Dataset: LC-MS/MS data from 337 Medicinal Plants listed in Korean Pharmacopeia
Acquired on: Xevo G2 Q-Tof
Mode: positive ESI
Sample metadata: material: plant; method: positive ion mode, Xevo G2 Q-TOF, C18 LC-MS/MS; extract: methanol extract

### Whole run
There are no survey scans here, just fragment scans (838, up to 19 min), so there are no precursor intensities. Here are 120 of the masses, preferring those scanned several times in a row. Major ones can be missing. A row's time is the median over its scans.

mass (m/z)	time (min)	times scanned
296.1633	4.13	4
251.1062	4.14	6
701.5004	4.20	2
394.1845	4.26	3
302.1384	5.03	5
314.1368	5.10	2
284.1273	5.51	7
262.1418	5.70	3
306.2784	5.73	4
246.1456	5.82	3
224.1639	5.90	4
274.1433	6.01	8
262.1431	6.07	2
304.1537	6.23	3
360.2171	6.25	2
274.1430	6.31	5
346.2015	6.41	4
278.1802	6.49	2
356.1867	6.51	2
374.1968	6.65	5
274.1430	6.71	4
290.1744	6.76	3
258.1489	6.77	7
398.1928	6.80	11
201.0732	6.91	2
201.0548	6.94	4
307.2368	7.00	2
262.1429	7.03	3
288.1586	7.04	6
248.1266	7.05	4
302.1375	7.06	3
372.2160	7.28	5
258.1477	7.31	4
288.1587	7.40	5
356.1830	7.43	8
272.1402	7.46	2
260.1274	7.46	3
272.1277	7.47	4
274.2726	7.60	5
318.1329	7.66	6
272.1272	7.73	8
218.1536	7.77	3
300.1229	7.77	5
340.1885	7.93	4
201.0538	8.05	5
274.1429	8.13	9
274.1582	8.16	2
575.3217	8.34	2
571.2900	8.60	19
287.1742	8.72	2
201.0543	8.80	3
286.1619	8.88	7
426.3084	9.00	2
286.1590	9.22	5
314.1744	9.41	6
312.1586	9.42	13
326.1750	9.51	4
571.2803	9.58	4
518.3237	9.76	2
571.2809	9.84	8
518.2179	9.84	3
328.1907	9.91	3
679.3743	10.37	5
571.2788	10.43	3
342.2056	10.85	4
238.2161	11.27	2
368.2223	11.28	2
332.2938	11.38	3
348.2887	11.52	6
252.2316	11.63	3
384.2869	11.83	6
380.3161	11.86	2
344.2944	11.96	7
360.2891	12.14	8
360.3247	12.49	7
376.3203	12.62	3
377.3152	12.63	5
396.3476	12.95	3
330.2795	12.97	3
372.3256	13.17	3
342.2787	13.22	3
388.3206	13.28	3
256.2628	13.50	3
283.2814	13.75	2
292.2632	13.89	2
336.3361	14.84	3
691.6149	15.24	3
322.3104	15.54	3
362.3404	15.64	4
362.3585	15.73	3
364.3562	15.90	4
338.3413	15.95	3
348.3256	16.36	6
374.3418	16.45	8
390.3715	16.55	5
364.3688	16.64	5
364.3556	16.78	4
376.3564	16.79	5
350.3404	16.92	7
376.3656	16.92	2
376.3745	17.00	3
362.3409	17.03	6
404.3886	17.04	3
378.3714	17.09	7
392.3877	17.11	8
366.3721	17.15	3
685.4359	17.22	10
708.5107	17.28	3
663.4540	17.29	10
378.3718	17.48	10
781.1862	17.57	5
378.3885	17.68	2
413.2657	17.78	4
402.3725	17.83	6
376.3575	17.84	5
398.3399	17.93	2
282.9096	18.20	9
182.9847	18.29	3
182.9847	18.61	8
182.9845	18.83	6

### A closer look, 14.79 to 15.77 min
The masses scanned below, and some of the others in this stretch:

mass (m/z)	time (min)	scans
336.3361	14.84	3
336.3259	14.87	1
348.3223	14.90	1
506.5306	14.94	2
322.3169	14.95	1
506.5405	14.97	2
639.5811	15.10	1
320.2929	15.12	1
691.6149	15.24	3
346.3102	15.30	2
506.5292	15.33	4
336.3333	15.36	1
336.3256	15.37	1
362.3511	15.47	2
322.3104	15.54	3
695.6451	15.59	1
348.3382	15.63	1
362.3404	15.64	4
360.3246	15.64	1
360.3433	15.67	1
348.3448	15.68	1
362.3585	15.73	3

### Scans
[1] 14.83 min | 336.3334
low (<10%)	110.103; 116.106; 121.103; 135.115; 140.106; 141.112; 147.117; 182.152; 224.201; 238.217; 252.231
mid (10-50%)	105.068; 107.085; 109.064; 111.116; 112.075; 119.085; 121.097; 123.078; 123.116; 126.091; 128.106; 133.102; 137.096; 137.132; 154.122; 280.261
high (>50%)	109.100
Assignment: Small ions: 111.116 C8H15+, 107.085 C8H11+.

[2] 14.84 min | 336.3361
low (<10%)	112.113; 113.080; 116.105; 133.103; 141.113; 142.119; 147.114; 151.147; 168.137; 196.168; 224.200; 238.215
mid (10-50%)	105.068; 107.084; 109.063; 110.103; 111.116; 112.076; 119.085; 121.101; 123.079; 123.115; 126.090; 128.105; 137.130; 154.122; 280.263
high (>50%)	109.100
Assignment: Small ions: 151.147 C11H19+, 121.101 C9H13+, 119.085 C9H11+, 112.076 C6H10NO+, 111.116 C8H15+.

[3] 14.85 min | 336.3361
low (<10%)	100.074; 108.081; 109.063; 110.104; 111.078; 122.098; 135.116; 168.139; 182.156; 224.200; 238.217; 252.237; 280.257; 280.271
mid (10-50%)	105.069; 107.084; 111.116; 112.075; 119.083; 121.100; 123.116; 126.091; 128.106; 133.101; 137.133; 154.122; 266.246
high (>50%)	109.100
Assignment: Small ions: 137.133 C10H17+, 135.116 C10H15+, 133.101 C10H13+, 123.116 C9H15+, 111.116 C8H15+, 109.100 C8H13+, 108.081 C7H10N+.

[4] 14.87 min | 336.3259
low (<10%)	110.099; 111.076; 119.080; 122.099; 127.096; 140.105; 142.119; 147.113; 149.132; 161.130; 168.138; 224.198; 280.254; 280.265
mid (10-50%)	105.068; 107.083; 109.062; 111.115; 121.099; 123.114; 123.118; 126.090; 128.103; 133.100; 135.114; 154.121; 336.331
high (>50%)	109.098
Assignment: Small ions: 149.132 C11H17+, 111.115 C8H15+.

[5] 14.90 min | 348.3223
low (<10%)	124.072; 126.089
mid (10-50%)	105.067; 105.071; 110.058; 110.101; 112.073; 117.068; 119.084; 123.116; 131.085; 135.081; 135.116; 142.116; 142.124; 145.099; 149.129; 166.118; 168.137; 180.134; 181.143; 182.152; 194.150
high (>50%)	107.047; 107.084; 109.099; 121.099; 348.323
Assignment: Small ions: 135.081 C9H11O+, 131.085 C10H11+. Tentative formulas, best first: C23H42NO+, score 0.29.

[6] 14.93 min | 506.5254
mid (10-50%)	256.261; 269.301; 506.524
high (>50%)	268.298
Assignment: Ion formula C34H68NO+; adduct and structure open. (p = 1.00). Likely class: Fatty Acyls.
Peak assignments:
- 506.524 C34H68NO+ precursor
- 268.298 C18H38N+
- 256.261 C16H34NO+

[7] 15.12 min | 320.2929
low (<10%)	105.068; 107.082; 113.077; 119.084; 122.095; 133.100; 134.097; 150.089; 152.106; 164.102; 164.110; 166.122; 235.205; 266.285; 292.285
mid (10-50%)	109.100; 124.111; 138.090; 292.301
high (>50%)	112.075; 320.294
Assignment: Ion formula probably C21H38NO+. (p = 0.84).
Peak assignments:
- 320.294 C21H38NO+ precursor
- 235.205 C16H27O+
- 166.122 C10H16NO+
- 152.106 C9H14NO+
- 150.089 C9H12NO+
- 138.090 C8H12NO+
- 133.100 C10H13+
- 124.111 C8H14N+
- 122.095 C8H12N+
- 119.084 C9H11+
- 112.075 C6H10NO+
- 109.100 C8H13+
- 105.068 C8H9+

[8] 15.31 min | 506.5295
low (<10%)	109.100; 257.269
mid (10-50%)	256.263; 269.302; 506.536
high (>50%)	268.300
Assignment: Likely formula C34H67NO ([M+H]+, ion C34H68NO+). (p = 0.97). Likely class: Fatty Acyls.
Structure candidates for C34H67NO [M+H]+, most likely first:
- N-[(Z)-octadec-9-enyl]hexadecanamide, CCCCCCCCC=CCCCCCCCCNC(=O)CCCCCCCCCCCCCCC 51%
- other 49%
Peak assignments:
- 268.300 C18H38N+
- 256.263 C16H34NO+
- 109.100 C8H13+

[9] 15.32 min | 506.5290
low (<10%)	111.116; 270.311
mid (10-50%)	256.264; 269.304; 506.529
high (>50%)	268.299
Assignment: Ion formula C34H68NO+; adduct and structure open. (p = 1.00). Likely class: Fatty Acyls.
Peak assignments:
- 506.529 C34H68NO+ precursor
- 268.299 C18H38N+
- 256.264 C16H34NO+
- 111.116 C8H15+

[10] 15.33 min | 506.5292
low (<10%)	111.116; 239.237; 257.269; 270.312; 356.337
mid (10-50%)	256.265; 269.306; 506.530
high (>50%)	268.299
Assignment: Likely formula C34H67NO ([M+H]+, ion C34H68NO+). (p = 0.94). Likely class: Fatty Acyls.
Structure candidates for C34H67NO [M+H]+, most likely first:
- N-[(Z)-octadec-9-enyl]hexadecanamide, CCCCCCCCC=CCCCCCCCCNC(=O)CCCCCCCCCCCCCCC 51%
- other 49%
Peak assignments:
- 506.530 C34H68NO+ precursor
- 268.299 C18H38N+
- 239.237 C16H31O+
- 111.116 C8H15+

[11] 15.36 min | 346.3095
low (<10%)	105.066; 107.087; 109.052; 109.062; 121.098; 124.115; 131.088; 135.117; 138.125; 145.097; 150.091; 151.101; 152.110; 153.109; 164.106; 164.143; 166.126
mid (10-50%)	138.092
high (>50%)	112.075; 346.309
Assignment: Tentative formulas, best first: C23H40NO+, score 0.56. Top candidate: [M+H]+ of C23H39NO. Under C23H40NO+: fragments: 164.143 C11H18N+, 164.106 C10H14NO+, 150.091 C9H12NO+, 135.117 C10H15+, 112.075 C6H10NO+.

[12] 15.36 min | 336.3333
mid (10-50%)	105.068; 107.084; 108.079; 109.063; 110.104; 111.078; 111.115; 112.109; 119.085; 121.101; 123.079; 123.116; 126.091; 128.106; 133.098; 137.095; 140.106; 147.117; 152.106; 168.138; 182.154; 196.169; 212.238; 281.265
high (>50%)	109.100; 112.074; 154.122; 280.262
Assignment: Small ions: 123.116 C9H15+, 121.101 C9H13+, 119.085 C9H11+, 111.115 C8H15+, 109.100 C8H13+.

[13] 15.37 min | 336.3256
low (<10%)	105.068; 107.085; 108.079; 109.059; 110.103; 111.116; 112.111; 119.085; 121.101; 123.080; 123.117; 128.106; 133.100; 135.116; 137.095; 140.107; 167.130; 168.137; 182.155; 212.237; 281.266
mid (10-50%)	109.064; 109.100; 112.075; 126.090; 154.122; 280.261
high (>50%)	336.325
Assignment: Probably FA 18:2 amide of isobutylamine, C22H41NO, as [M+H]+. (p = 0.85).
Peak assignments:
- 336.325 C22H42NO+ precursor
- 280.261 C18H34NO+
- 212.237 C14H30N+
- 168.137 C10H18NO+
- 154.122 C9H16NO+
- 140.107 C8H14NO+
- 137.095 C9H13O+
- 135.116 C10H15+
- 133.100 C10H13+
- 128.106 C7H14NO+
- 126.090 C7H12NO+
- 123.117 C9H15+
- 123.080 C8H11O+
- 121.101 C9H13+
- 119.085 C9H11+
- 112.111 C7H14N+
- 112.075 C6H10NO+
- 111.116 C8H15+
- 109.100 C8H13+
- 109.064 C7H9O+
- 108.079 C7H10N+
- 107.085 C8H11+
- 105.068 C8H9+

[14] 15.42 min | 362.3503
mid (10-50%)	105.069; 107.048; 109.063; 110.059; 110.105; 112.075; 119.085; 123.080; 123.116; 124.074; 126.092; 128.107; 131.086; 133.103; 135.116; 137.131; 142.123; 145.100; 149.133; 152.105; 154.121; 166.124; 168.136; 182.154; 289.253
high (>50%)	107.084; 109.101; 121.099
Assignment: Small ions: 142.123 C8H16NO+, 135.116 C10H15+, 131.086 C10H11+, 126.092 C7H12NO+, 119.085 C9H11+, 109.101 C8H13+.

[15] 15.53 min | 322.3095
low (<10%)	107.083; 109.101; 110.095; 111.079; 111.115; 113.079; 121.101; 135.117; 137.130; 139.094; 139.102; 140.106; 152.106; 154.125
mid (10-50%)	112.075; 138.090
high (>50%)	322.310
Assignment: Probably FA 16:1 amide of piperidine, C21H39NO, as [M+H]+. (p = 0.77).
Peak assignments:
- 322.310 C21H40NO+ precursor
- 152.106 C9H14NO+
- 140.106 C8H14NO+
- 138.090 C8H12NO+
- 135.117 C10H15+
- 121.101 C9H13+
- 112.075 C6H10NO+
- 111.115 C8H15+
- 111.079 C7H11O+
- 110.095 C7H12N+
- 109.101 C8H13+

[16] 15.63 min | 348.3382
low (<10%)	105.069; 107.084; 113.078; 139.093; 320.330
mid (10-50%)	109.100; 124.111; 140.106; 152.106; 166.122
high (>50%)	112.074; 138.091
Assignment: Small ions: 124.111 C8H14N+, 109.100 C8H13+.

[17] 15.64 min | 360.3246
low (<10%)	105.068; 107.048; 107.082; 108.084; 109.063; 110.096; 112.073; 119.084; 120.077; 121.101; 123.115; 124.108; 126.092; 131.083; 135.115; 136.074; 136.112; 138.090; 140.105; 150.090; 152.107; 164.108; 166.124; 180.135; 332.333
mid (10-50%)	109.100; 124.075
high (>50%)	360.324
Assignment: Probably FA 20:3 amide of pyrrolidine, C24H41NO, as [M+H]+. (p = 0.73).
Peak assignments:
- 360.324 C24H42NO+ precursor
- 152.107 C9H14NO+
- 150.090 C9H12NO+
- 138.090 C8H12NO+
- 136.112 C9H14N+
- 136.074 C8H10NO+
- 135.115 C10H15+
- 124.075 C7H10NO+
- 123.115 C9H15+
- 121.101 C9H13+
- 119.084 C9H11+
- 110.096 C7H12N+
- 109.100 C8H13+
- 109.063 C7H9O+
- 107.048 C7H7O+
- 105.068 C8H9+

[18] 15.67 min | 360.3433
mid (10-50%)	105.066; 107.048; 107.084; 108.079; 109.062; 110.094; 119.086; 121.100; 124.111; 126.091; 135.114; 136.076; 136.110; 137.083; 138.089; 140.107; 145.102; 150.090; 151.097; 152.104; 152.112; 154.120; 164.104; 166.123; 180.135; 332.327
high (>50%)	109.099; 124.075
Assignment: Small ions: 140.107 C8H14NO+, 136.076 C8H10NO+, 121.100 C9H13+, 119.086 C9H11+. Tentative formulas, best first: C21H46NO3+, score 0.13.

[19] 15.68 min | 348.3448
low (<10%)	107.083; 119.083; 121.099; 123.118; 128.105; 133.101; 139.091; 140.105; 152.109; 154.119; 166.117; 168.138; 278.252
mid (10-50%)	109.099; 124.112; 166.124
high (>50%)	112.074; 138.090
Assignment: Small ions: 133.101 C10H13+, 124.112 C8H14N+.

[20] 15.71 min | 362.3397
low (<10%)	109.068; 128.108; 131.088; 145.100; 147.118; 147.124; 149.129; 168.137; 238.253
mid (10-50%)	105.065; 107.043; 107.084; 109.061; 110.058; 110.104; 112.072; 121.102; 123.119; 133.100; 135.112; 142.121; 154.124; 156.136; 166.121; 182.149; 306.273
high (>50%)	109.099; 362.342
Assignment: Ion formula probably C24H44NO+. A better scan would help confirm this. (p = 0.81).
Peak assignments:
- 362.342 C24H44NO+ precursor
- 238.253 C16H32N+
- 168.137 C10H18NO+
- 166.121 C10H16NO+
- 156.136 C9H18NO+
- 145.100 C11H13+
- 142.121 C8H16NO+
- 133.100 C10H13+
- 121.102 C9H13+
- 110.058 C6H8NO+
- 109.099 C8H13+
- 107.084 C8H11+

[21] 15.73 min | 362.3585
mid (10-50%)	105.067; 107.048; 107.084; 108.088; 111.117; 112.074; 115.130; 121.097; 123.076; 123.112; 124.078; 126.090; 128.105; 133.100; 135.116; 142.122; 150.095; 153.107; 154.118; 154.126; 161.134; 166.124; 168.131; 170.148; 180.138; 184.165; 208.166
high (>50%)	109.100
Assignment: Small ions: 135.116 C10H15+, 133.100 C10H13+, 111.117 C8H15+, 109.100 C8H13+.

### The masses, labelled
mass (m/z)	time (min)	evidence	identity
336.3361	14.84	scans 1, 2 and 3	unknown
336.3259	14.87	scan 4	unknown
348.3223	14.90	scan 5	unknown
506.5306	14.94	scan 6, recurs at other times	C34H68NO+ (perhaps background, or a peak's tail)
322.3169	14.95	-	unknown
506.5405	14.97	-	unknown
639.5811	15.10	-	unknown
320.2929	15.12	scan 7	tentatively C21H38NO+
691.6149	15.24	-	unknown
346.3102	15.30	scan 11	unknown
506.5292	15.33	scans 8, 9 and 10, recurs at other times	probably C34H67NO [M+H]+ (perhaps background, or a peak's tail)
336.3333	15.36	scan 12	unknown
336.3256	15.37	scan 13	likely FA 18:2 amide of isobutylamine, C22H41NO [M+H]+
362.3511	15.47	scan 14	unknown
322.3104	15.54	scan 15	likely FA 16:1 amide of piperidine, C21H39NO [M+H]+
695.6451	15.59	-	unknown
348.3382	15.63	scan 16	unknown
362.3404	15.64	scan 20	tentatively C24H44NO+
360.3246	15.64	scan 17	likely FA 20:3 amide of pyrrolidine, C24H41NO [M+H]+
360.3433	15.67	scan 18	unknown
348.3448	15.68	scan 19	unknown
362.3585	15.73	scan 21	unknown